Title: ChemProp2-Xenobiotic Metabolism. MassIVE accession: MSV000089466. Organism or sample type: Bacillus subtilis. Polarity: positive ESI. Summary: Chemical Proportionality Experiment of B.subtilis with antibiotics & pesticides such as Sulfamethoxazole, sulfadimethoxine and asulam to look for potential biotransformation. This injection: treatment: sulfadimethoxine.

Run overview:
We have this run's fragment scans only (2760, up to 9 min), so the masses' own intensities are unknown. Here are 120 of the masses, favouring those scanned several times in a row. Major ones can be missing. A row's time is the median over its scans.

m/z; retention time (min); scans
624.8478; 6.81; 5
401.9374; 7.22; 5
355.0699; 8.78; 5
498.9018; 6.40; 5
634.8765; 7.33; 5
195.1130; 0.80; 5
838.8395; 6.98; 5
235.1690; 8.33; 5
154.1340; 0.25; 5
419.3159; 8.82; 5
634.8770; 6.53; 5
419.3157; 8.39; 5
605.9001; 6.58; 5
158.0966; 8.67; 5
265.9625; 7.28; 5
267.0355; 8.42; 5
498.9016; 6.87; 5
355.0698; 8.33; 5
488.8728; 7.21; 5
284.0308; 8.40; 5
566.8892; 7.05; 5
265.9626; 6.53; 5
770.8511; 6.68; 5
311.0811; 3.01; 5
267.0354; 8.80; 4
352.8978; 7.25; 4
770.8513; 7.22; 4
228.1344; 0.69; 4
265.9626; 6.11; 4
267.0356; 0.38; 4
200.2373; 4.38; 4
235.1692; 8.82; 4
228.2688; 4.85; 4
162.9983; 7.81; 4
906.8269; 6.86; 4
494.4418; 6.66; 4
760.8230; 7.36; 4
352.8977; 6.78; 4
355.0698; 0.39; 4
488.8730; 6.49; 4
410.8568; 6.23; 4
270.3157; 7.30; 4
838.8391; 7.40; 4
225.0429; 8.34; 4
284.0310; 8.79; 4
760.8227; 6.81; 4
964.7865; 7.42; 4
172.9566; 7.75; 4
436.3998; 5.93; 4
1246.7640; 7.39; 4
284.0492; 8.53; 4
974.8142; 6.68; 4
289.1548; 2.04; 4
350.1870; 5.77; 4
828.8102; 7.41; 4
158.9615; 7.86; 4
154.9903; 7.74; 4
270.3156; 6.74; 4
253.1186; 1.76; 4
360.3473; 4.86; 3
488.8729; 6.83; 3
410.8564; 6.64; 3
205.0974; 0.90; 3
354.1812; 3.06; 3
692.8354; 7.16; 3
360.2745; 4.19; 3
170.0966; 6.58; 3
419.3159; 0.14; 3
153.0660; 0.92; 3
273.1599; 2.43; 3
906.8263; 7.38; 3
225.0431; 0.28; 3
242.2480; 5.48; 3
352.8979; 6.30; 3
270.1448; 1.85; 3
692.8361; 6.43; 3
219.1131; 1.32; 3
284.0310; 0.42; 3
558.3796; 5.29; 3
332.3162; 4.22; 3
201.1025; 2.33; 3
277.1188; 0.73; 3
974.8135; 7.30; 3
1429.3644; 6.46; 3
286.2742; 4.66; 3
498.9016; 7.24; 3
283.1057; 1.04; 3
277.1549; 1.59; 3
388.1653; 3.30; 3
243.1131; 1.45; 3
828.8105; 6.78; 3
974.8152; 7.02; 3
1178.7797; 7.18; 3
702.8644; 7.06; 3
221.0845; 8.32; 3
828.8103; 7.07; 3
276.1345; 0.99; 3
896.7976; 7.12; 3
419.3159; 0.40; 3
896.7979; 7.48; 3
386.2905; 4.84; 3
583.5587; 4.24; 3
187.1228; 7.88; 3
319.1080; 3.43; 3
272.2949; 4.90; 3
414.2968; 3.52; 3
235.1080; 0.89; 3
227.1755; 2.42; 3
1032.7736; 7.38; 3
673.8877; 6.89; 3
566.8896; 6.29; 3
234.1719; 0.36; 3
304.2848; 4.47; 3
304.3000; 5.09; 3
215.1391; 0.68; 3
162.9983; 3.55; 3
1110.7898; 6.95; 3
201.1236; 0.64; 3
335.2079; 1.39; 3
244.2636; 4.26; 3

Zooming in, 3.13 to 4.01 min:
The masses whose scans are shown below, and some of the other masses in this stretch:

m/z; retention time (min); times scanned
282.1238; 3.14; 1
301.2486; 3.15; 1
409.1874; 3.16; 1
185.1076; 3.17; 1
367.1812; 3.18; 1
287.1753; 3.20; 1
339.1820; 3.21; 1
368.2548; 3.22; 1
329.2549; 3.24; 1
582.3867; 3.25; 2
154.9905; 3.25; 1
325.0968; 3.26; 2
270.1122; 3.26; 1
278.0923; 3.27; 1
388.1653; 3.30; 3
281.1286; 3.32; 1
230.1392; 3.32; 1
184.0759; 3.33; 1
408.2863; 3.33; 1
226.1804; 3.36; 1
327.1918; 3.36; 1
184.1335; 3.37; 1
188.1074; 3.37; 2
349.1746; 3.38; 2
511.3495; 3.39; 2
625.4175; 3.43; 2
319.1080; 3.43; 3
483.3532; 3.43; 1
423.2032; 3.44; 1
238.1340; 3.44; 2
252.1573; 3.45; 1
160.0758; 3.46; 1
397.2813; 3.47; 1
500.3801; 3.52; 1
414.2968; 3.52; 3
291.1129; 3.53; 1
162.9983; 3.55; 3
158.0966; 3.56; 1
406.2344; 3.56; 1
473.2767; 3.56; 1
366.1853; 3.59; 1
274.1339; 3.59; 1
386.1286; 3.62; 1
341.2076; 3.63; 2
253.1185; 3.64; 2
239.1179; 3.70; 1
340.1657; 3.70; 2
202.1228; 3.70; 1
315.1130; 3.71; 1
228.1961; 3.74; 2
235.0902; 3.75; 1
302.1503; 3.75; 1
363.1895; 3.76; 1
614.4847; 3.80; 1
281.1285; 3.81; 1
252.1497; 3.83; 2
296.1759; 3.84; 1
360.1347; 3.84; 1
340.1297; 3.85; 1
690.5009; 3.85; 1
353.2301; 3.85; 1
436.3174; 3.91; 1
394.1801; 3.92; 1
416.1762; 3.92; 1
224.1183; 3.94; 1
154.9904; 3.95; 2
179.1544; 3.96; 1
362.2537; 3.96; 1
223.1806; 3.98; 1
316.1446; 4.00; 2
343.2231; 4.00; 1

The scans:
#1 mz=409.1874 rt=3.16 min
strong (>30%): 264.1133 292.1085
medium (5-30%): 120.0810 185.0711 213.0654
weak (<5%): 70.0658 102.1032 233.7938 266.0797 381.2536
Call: Ion C22H25N4O4+, likely [M+H]+ of C22H24N4O4; structure open. Likely class: Carboxylic acids and derivatives.
Fragment ions: 120.0810: C8H10N+; 185.0711: C11H9N2O+; 213.0654: C12H9N2O2+ (C10H16N2O2 lost); 264.1133: C16H14N3O+ (C6H11NO3 lost); 292.1085: C17H14N3O2+ (C5H11NO2 lost)

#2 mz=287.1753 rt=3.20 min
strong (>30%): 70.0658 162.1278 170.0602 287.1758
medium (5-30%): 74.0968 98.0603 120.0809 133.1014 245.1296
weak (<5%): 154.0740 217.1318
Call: Ion C17H23N2O2+, likely [M+H]+ of C17H22N2O2; structure open. Likely class: Carboxylic acids and derivatives.
Fragment ions: 70.0658: C4H8N+; 74.0968: C4H12N+; 98.0603: C5H8NO+ (C12H15NO lost); 120.0809: C8H10N+ (C9H13NO2 lost); 133.1014: C10H13+ (C7H10N2O2 lost); 162.1278: C11H16N+ (C6H7NO2 lost); 170.0602: C11H8NO+ (C6H15NO lost); 245.1296: C14H17N2O2+ (C3H6 lost); 287.1758: precursor
Structure candidates for C17H22N2O2 [M+H]+, most likely first: CC(C)c1ccc(CC2N=C(O)C3CCCN3C2=O)cc1 (in silico) (13%); none of these (87%)

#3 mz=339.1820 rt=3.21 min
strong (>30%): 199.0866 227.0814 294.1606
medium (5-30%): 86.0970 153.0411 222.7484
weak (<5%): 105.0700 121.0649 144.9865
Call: Ion C19H23N4O2+, likely [M+H]+ of C19H22N4O2; structure open. Likely class: Harmala alkaloids.
Fragment ions: 86.0970: C5H12N+; 105.0700: C8H9+; 121.0649: C8H9O+; 153.0411: C5H5N4O2+ (C14H18 lost); 199.0866: C12H11N2O+ (C7H12N2O lost); 227.0814: C13H11N2O2+ (C6H12N2 lost); 294.1606: C18H20N3O+ (CH3NO lost)
Structure candidates for C19H22N4O2 [M+H]+, most likely first: Cc1nc(C(=O)NC(CC(C)C)C(N)=O)cc2c1[nH]c1ccccc12 (in silico) (7%); CCC(C)C(NC(=O)c1cc2c([nH]c3ccccc32)c(C)n1)C(N)=O (in silico) (6%); none of these (87%)

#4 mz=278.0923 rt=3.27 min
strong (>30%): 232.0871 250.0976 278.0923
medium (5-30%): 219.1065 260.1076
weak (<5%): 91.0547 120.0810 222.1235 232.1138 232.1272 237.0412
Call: The ion is C16H12N3O2+.
Fragment ions: 232.0871: C15H10N3+ (CH2O2 lost); 250.0976: C15H12N3O+ (CO lost); 278.0923: precursor
Structure candidates for C16H11N3O2 [M+H]+, most likely first: 2-indolo[3,2-b]quinoxalin-6-ylacetic acid, O=C(O)Cn1c2ccccc2c2nc3ccccc3nc21 (18%); 2,6-dipyridin-2-ylpyridine-4-carboxylic acid, O=C(O)c1cc(-c2ccccn2)nc(-c2ccccn2)c1 (11%); Indirubin-3'-monoxime, O=Nc1c(-c2c(O)[nH]c3ccccc23)[nH]c2ccccc12 (3%); none of these (68%)

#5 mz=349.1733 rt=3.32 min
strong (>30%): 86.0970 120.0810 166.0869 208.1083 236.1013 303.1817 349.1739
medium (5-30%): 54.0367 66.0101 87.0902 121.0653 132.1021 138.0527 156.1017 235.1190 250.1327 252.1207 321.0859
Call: Ion C16H26N2NaO5+, likely [M+Na]+ of C16H26N2O5; structure open. Likely class: Carboxylic acids and derivatives. Another ion of the same compound would help confirm this.
Fragment ions: 86.0970: C5H12N+; 120.0810: C8H10N+; 121.0653: C8H9O+; 132.1021: C6H14NO2+; 138.0527: C5H9NNaO2+; 156.1017: C8H14NO2+ (C8H12NNaO3 lost); 166.0869: C9H12NO2+ (C7H14NNaO3 lost); 252.1207: C11H19NNaO4+ (C5H7NO lost); 349.1739: precursor

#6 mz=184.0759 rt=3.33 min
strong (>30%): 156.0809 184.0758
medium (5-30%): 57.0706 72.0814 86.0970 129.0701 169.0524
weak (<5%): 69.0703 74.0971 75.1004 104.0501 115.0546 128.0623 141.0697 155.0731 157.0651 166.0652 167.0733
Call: The ion is C12H10NO+.
Fragment ions: 104.0501: C7H6N+ (C5H4O lost); 115.0546: C9H7+ (C3H3NO lost); 129.0701: C10H9+ (C2HNO lost); 156.0809: C11H10N+ (CO lost); 166.0652: C12H8N+ (H2O lost); 169.0524: C11H7NO+•; 184.0758: precursor

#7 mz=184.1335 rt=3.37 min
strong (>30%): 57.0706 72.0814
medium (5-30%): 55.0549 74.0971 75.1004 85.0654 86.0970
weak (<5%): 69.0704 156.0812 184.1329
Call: The ion is C10H18NO2+.
Fragment ions: 55.0549: C4H7+ (C6H11NO2 lost); 57.0706: C4H9+ (C6H9NO2 lost); 72.0814: C4H10N+ (C6H8O2 lost); 74.0971: C4H12N+ (C6H6O2 lost); 85.0654: C5H9O+ (C5H9NO lost); 86.0970: C5H12N+ (C5H6O2 lost); 184.1329: precursor
Structure candidates for C10H19NO3 [M+H-H2O]+, most likely first: Val-C5:0, CCCCC(=O)NC(C(=O)O)C(C)C (24%); CC(C)CC(=O)NC(C(=O)O)C(C)C (3%); none of these (73%)

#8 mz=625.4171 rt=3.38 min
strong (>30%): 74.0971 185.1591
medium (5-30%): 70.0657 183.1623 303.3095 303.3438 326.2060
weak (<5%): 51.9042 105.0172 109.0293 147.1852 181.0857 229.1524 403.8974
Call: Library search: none. Formula: undetermined. Fragments with one fitting formula: 74.0971 C4H12N+, 70.0657 C4H8N+.

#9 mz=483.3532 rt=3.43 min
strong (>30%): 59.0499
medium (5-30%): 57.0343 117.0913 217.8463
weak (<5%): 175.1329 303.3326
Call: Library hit: PPG (8); C24H50O9; [M+H]+; CC(O)COC(C)COC(C)COC(C)COC(C)COC(C)COC(C)COC(C)CO. (Organooxygen compounds).
Fragment ions: 57.0343: C3H5O+; 59.0499: C3H7O+; 117.0913: C6H13O2+; 175.1329: C9H19O3+

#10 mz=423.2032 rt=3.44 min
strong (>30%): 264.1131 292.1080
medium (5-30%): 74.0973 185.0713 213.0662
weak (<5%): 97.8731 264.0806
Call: Ion C23H27N4O4+, likely [M+H]+ of C23H26N4O4; structure open. Likely class: Carboxylic acids and derivatives.
Fragment ions: 74.0973: C4H12N+; 185.0713: C11H9N2O+; 213.0662: C12H9N2O2+; 264.1131: C16H14N3O+ (C7H13NO3 lost); 292.1080: C17H14N3O2+ (C6H13NO2 lost)

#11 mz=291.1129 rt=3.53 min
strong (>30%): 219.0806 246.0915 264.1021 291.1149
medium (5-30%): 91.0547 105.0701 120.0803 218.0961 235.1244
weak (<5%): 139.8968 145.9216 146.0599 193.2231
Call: Tentative composition C18H15N2O2+.
Fragment ions: 91.0547: C7H7+; 105.0701: C8H9+ (C10H6N2O2 lost); 120.0803: C8H10N+ (C10H5NO2 lost); 146.0599: C9H8NO+ (C9H7NO lost); 218.0961: C16H12N+ (C2H3NO2 lost); 219.0806: C16H11O+ (C2H4N2O lost); 235.1244: C16H15N2+ (C2O2 lost); 246.0915: C17H12NO+ (CH3NO lost); 264.1021: C17H14NO2+ (HCN lost); 291.1149: precursor

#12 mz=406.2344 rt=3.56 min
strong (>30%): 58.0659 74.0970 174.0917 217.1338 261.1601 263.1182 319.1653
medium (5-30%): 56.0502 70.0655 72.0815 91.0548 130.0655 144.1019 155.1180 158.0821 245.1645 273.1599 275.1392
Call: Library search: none. Tentative formulas, best first: C21H32N3O5+, score 0.70. The first would be C21H31N3O5 as [M+H]+. Assuming C21H32N3O5+: peaks explained: 319.1653 C17H23N2O4+, 275.1392 C15H19N2O3+, 273.1599 C16H21N2O2+, 261.1601 C15H21N2O2+, 245.1645 C15H21N2O+, 217.1338 C13H17N2O+, 174.0917 C11H12NO+, 158.0821 C7H12NO3+, 155.1180 C8H15N2O+, 144.1019 C7H14NO2+, 130.0655 C9H8N+, 91.0548 C7H7+, 74.0970 C4H12N+, 72.0815 C4H10N+, 70.0655 C4H8N+, 58.0659 C3H8N+, 56.0502 C3H6N+.

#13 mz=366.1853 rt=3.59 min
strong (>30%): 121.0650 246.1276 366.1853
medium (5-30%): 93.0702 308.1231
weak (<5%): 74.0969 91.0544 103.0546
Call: Tentative composition C26H24NO+.
Fragment ions: 74.0969: C4H12N+; 93.0702: C7H9+; 121.0650: C8H9O+; 246.1276: C18H16N+ (C8H8O lost); 366.1853: precursor

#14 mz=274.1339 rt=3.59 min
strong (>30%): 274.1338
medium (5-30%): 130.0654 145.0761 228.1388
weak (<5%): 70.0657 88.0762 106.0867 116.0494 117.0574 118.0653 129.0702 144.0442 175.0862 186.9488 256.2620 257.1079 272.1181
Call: Ion C18H16N3+, likely [M+H]+ of C18H15N3; structure open.
Fragment ions: 70.0657: C4H8N+; 116.0494: C8H6N+ (C10H10N2 lost); 118.0653: C8H8N+ (C10H8N2 lost); 129.0702: C10H9+ (C8H7N3 lost); 130.0654: C9H8N+ (C9H8N2 lost); 145.0761: C9H9N2+ (C9H7N lost); 257.1079: C18H13N2+ (NH3 lost); 274.1338: precursor
Structure candidates for C18H15N3 [M+H]+, most likely first: Cc1nc(Cc2c[nH]c3ccccc23)nc2ccccc12 (in silico) (15%); 2-(indol-1-ylmethyl)-4-methylquinazoline, Cc1nc(Cn2ccc3ccccc32)nc2ccccc12 (6%); none of these (79%)

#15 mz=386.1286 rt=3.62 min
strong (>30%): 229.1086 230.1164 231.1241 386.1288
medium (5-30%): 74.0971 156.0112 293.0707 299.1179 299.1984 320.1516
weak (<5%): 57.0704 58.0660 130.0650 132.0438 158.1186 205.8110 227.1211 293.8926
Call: Ion C18H20N5O3S+, likely [M+H]+ of C18H19N5O3S; structure open. Likely class: Benzene and substituted derivatives.
Fragment ions: 57.0704: C4H9+; 58.0660: C3H8N+; 74.0971: C4H12N+; 130.0650: C9H8N+; 132.0438: C8H6NO+; 156.0112: C6H6NO2S+; 229.1086: C12H13N4O+ (C6H7NO2S lost); 230.1164: C12H14N4O+•; 231.1241: C12H15N4O+ (C6H5NO2S lost); 293.0707: C12H13N4O3S+ (C6H7N lost); 320.1516: C18H18N5O+ (H2O2S lost); 386.1288: precursor
Structure candidates for C18H19N5O3S [M+H]+, most likely first: Nc1ccc(S(=O)(=O)Nc2nc3ccccc3nc2N2CCOCC2)cc1 (11%); none of these (89%)

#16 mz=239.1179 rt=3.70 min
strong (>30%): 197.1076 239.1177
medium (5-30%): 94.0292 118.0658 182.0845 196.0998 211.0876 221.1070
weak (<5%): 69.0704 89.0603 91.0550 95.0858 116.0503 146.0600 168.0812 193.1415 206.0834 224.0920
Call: The ion is C15H15N2O+.
Fragment ions: 69.0704: C5H9+ (C10H6N2O lost); 94.0292: C5H4NO+ (C10H11N lost); 118.0658: C8H8N+ (C7H7NO lost); 146.0600: C9H8NO+ (C6H7N lost); 168.0812: C12H10N+ (C3H5NO lost); 196.0998: C13H12N2+•; 197.1076: C13H13N2+ (C2H2O lost); 211.0876: C13H11N2O+ (C2H4 lost); 221.1070: C15H13N2+ (H2O lost); 239.1177: precursor

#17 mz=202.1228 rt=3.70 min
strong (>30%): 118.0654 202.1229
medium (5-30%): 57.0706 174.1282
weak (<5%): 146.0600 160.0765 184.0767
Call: Ion C13H16NO+, likely [M+H]+ of C13H15NO; structure open.
Fragment ions: 57.0706: C4H9+ (C9H7NO lost); 118.0654: C8H8N+ (C5H8O lost); 174.1282: C12H16N+ (CO lost); 202.1229: precursor
Structure candidates for C13H15NO [M+H]+, most likely first: 1-(1H-indol-3-yl)-2-methylbutan-1-one, CCC(C)C(=O)c1c[nH]c2ccccc12 (10%); none of these (90%)

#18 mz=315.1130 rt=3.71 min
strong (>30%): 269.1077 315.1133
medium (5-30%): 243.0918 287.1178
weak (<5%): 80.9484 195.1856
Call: Ion C20H15N2O2+, likely [M+H]+ of C20H14N2O2; structure open.
Fragment ions: 243.0918: C17H11N2+ (C3H4O2 lost); 269.1077: C19H13N2+ (CH2O2 lost); 287.1178: C19H15N2O+ (CO lost); 315.1133: precursor
Structure candidates for C20H14N2O2 [M+H]+, most likely first: O=C(O)c1cc2c([nH]c3ccccc32)c(C=Cc2ccccc2)n1 (49%); C=C(c1ccccc1)c1nc(C(=O)O)cc2c1[nH]c1ccccc12 (7%); none of these (44%)

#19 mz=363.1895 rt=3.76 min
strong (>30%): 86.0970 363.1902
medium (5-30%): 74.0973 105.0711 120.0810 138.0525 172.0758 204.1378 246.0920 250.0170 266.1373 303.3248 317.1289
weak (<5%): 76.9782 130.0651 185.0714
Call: Ion C17H28N2NaO5+, likely [M+Na]+ of C17H28N2O5; structure open. Likely class: Carboxylic acids and derivatives.
Fragment ions: 74.0973: C4H12N+; 86.0970: C5H12N+; 120.0810: C8H10N+; 130.0651: C9H8N+; 138.0525: C5H9NNaO2+; 172.0758: C11H10NO+; 185.0714: C11H9N2O+; 204.1378: C13H18NO+ (C4H10NNaO4 lost); 266.1373: C12H21NNaO4+ (C5H7NO lost); 363.1902: precursor

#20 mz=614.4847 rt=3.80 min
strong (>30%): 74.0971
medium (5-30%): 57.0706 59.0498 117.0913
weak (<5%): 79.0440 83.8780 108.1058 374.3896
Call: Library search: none. Formula: undetermined. Fragments with one fitting formula: 117.0913 C6H13O2+, 59.0498 C3H7O+.

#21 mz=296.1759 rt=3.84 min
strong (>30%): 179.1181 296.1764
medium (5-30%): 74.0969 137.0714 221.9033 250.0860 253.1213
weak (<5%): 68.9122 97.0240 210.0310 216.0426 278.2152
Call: Ion C18H22N3O+, likely [M+H]+ of C18H21N3O; structure open.
Fragment ions: 74.0969: C4H12N+; 137.0714: C7H9N2O+ (C11H13N lost); 179.1181: C10H15N2O+ (C8H7N lost); 296.1764: precursor
Structure candidates for C18H21N3O [M+H]+, most likely first: COc1nc(CC(C)C)cnc1Cc1c[nH]c2ccccc12 (20%); Cc1nc(CC(C)C)c(=O)[nH]c1Cc1c[nH]c2ccccc12 (in silico) (7%); CC(C)C(C)c1ncc(Cc2c[nH]c3ccccc23)[nH]c1=O (in silico) (5%); none of these (68%)

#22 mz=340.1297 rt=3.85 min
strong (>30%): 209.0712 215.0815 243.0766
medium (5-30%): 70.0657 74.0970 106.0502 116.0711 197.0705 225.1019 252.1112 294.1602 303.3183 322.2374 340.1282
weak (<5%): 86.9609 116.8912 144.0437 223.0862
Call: Ion C18H18N3O4+, likely [M+H]+ of C18H17N3O4; structure open.
Fragment ions: 70.0657: C4H8N+; 106.0502: C3H8NO3+; 116.0711: C5H10NO2+; 197.0705: C12H9N2O+ (C6H9NO3 lost); 209.0712: C13H9N2O+ (C5H9NO3 lost); 215.0815: C12H11N2O2+ (C6H7NO2 lost); 225.1019: C14H13N2O+ (C4H5NO3 lost); 243.0766: C13H11N2O3+ (C5H7NO lost); 340.1282: precursor

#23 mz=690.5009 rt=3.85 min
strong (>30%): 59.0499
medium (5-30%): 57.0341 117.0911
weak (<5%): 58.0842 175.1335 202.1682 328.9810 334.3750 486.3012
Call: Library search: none. Formula: undetermined. Fragments with one fitting formula: 117.0911 C6H13O2+, 57.0341 C3H5O+.

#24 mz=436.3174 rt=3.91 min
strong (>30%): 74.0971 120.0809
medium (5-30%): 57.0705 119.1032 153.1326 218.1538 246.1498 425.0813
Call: Tentative composition C24H42N3O4+. Likely class: Carboxylic acids and derivatives.
Fragment ions: 57.0705: C4H9+; 74.0971: C4H12N+; 120.0809: C8H10N+; 218.1538: C14H20NO+; 246.1498: C15H20NO2+ (C9H22N2O2 lost)

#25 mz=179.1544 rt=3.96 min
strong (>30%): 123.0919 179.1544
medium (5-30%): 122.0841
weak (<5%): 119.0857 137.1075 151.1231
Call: Ion C11H19N2+, likely [M+H]+ of C11H18N2; structure open. Likely class: Diazines.
Fragment ions: 122.0841: C7H10N2+•; 123.0919: C7H11N2+ (C4H8 lost); 151.1231: C9H15N2+ (C2H4 lost); 179.1544: precursor
Structure candidates for C11H18N2 [M+H]+, most likely first: Cc1cnc(C)c(CCC(C)C)n1 (10%); 2,5-Dimethyl-3-(2-methylbutyl)pyrazine, CCC(C)Cc1nc(C)cnc1C (5%); none of these (85%)

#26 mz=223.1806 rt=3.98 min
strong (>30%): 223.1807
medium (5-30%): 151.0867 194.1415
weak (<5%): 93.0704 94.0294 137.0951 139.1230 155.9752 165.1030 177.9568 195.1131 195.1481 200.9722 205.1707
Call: Ion C13H23N2O+, likely [M+H]+ of C13H22N2O; structure open.
Fragment ions: 93.0704: C7H9+ (C6H14N2O lost); 94.0294: C5H4NO+ (C8H19N lost); 139.1230: C8H15N2+ (C5H8O lost); 151.0867: C8H11N2O+ (C5H12 lost); 165.1030: C9H13N2O+ (C4H10 lost); 194.1415: C11H18N2O+•; 205.1707: C13H21N2+ (H2O lost); 223.1807: precursor
Structure candidates for C13H22N2O [M+H]+, most likely first: CCC(C)c1ncc(CC(C)C)nc1OC (18%); 2,5-di(butan-2-yl)-3-methoxypyrazine, CCC(C)c1cnc(C(C)CC)c(OC)n1 (4%); none of these (78%)

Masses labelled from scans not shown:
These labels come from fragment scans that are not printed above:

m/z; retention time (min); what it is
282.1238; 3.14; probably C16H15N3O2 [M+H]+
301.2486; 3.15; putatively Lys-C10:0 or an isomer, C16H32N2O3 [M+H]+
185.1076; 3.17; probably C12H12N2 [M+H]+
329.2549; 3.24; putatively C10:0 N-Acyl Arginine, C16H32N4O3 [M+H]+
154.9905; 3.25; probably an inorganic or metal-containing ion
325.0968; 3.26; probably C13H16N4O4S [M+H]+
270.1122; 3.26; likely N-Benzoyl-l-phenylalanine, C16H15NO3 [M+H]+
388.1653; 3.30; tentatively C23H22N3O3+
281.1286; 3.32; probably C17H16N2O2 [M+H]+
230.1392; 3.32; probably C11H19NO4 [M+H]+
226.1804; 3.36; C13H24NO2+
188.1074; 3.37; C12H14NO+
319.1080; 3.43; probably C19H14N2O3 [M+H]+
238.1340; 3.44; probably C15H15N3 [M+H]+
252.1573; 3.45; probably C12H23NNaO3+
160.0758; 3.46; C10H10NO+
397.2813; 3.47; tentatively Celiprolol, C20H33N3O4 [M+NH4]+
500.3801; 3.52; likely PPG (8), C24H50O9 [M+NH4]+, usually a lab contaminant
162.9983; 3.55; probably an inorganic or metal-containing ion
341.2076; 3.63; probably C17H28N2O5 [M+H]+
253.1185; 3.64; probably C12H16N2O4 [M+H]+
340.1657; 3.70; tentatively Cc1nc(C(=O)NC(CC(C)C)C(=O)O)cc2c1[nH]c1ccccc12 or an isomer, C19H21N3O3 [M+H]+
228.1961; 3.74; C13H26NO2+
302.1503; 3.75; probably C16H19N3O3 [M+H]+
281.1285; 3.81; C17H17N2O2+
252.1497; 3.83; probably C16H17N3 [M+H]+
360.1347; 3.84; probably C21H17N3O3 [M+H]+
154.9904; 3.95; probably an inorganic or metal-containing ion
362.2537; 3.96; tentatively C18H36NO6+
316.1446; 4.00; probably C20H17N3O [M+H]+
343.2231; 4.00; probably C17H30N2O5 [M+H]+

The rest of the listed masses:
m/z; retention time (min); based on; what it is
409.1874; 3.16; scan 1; probably C22H24N4O4 [M+H]+
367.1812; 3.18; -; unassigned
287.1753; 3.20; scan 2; probably C17H22N2O2 [M+H]+
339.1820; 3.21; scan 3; probably C19H22N4O2 [M+H]+
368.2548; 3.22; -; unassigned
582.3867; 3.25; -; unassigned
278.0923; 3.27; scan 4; C16H12N3O2+
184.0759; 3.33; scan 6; C12H10NO+
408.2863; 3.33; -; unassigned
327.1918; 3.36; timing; probably [M+H]+ of the molecule that gives 349.1746 (C16H26N2O5)
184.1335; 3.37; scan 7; C10H18NO2+
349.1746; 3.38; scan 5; probably C16H26N2O5 [M+Na]+
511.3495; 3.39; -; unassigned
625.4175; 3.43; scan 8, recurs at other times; unassigned (perhaps background, or a peak's tail)
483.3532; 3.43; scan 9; putatively PPG (8), C24H50O9 [M+H]+, usually a lab contaminant
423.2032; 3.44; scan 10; probably C23H26N4O4 [M+H]+
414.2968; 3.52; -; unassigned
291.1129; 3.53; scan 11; tentatively C18H15N2O2+
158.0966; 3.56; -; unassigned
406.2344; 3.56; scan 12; unassigned
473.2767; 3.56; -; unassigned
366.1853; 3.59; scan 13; tentatively C26H24NO+
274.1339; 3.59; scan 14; probably C18H15N3 [M+H]+
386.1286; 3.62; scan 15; probably C18H19N5O3S [M+H]+
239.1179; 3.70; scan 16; C15H15N2O+
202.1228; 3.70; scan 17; probably C13H15NO [M+H]+
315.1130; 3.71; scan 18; probably C20H14N2O2 [M+H]+
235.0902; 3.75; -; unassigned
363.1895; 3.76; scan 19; probably C17H28N2O5 [M+Na]+
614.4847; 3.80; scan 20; unassigned
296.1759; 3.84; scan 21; probably C18H21N3O [M+H]+
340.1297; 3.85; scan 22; probably C18H17N3O4 [M+H]+
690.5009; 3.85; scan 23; unassigned
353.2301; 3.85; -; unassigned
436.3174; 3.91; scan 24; tentatively C24H42N3O4+
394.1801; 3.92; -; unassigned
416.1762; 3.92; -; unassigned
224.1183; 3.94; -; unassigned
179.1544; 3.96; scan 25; probably C11H18N2 [M+H]+
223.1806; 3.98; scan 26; probably C13H22N2O [M+H]+

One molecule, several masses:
- At 3.38 min, 2 masses probably come from one molecule, C16H26N2O5: 349.1746 [M+Na]+ and 327.1918 [M+H]+.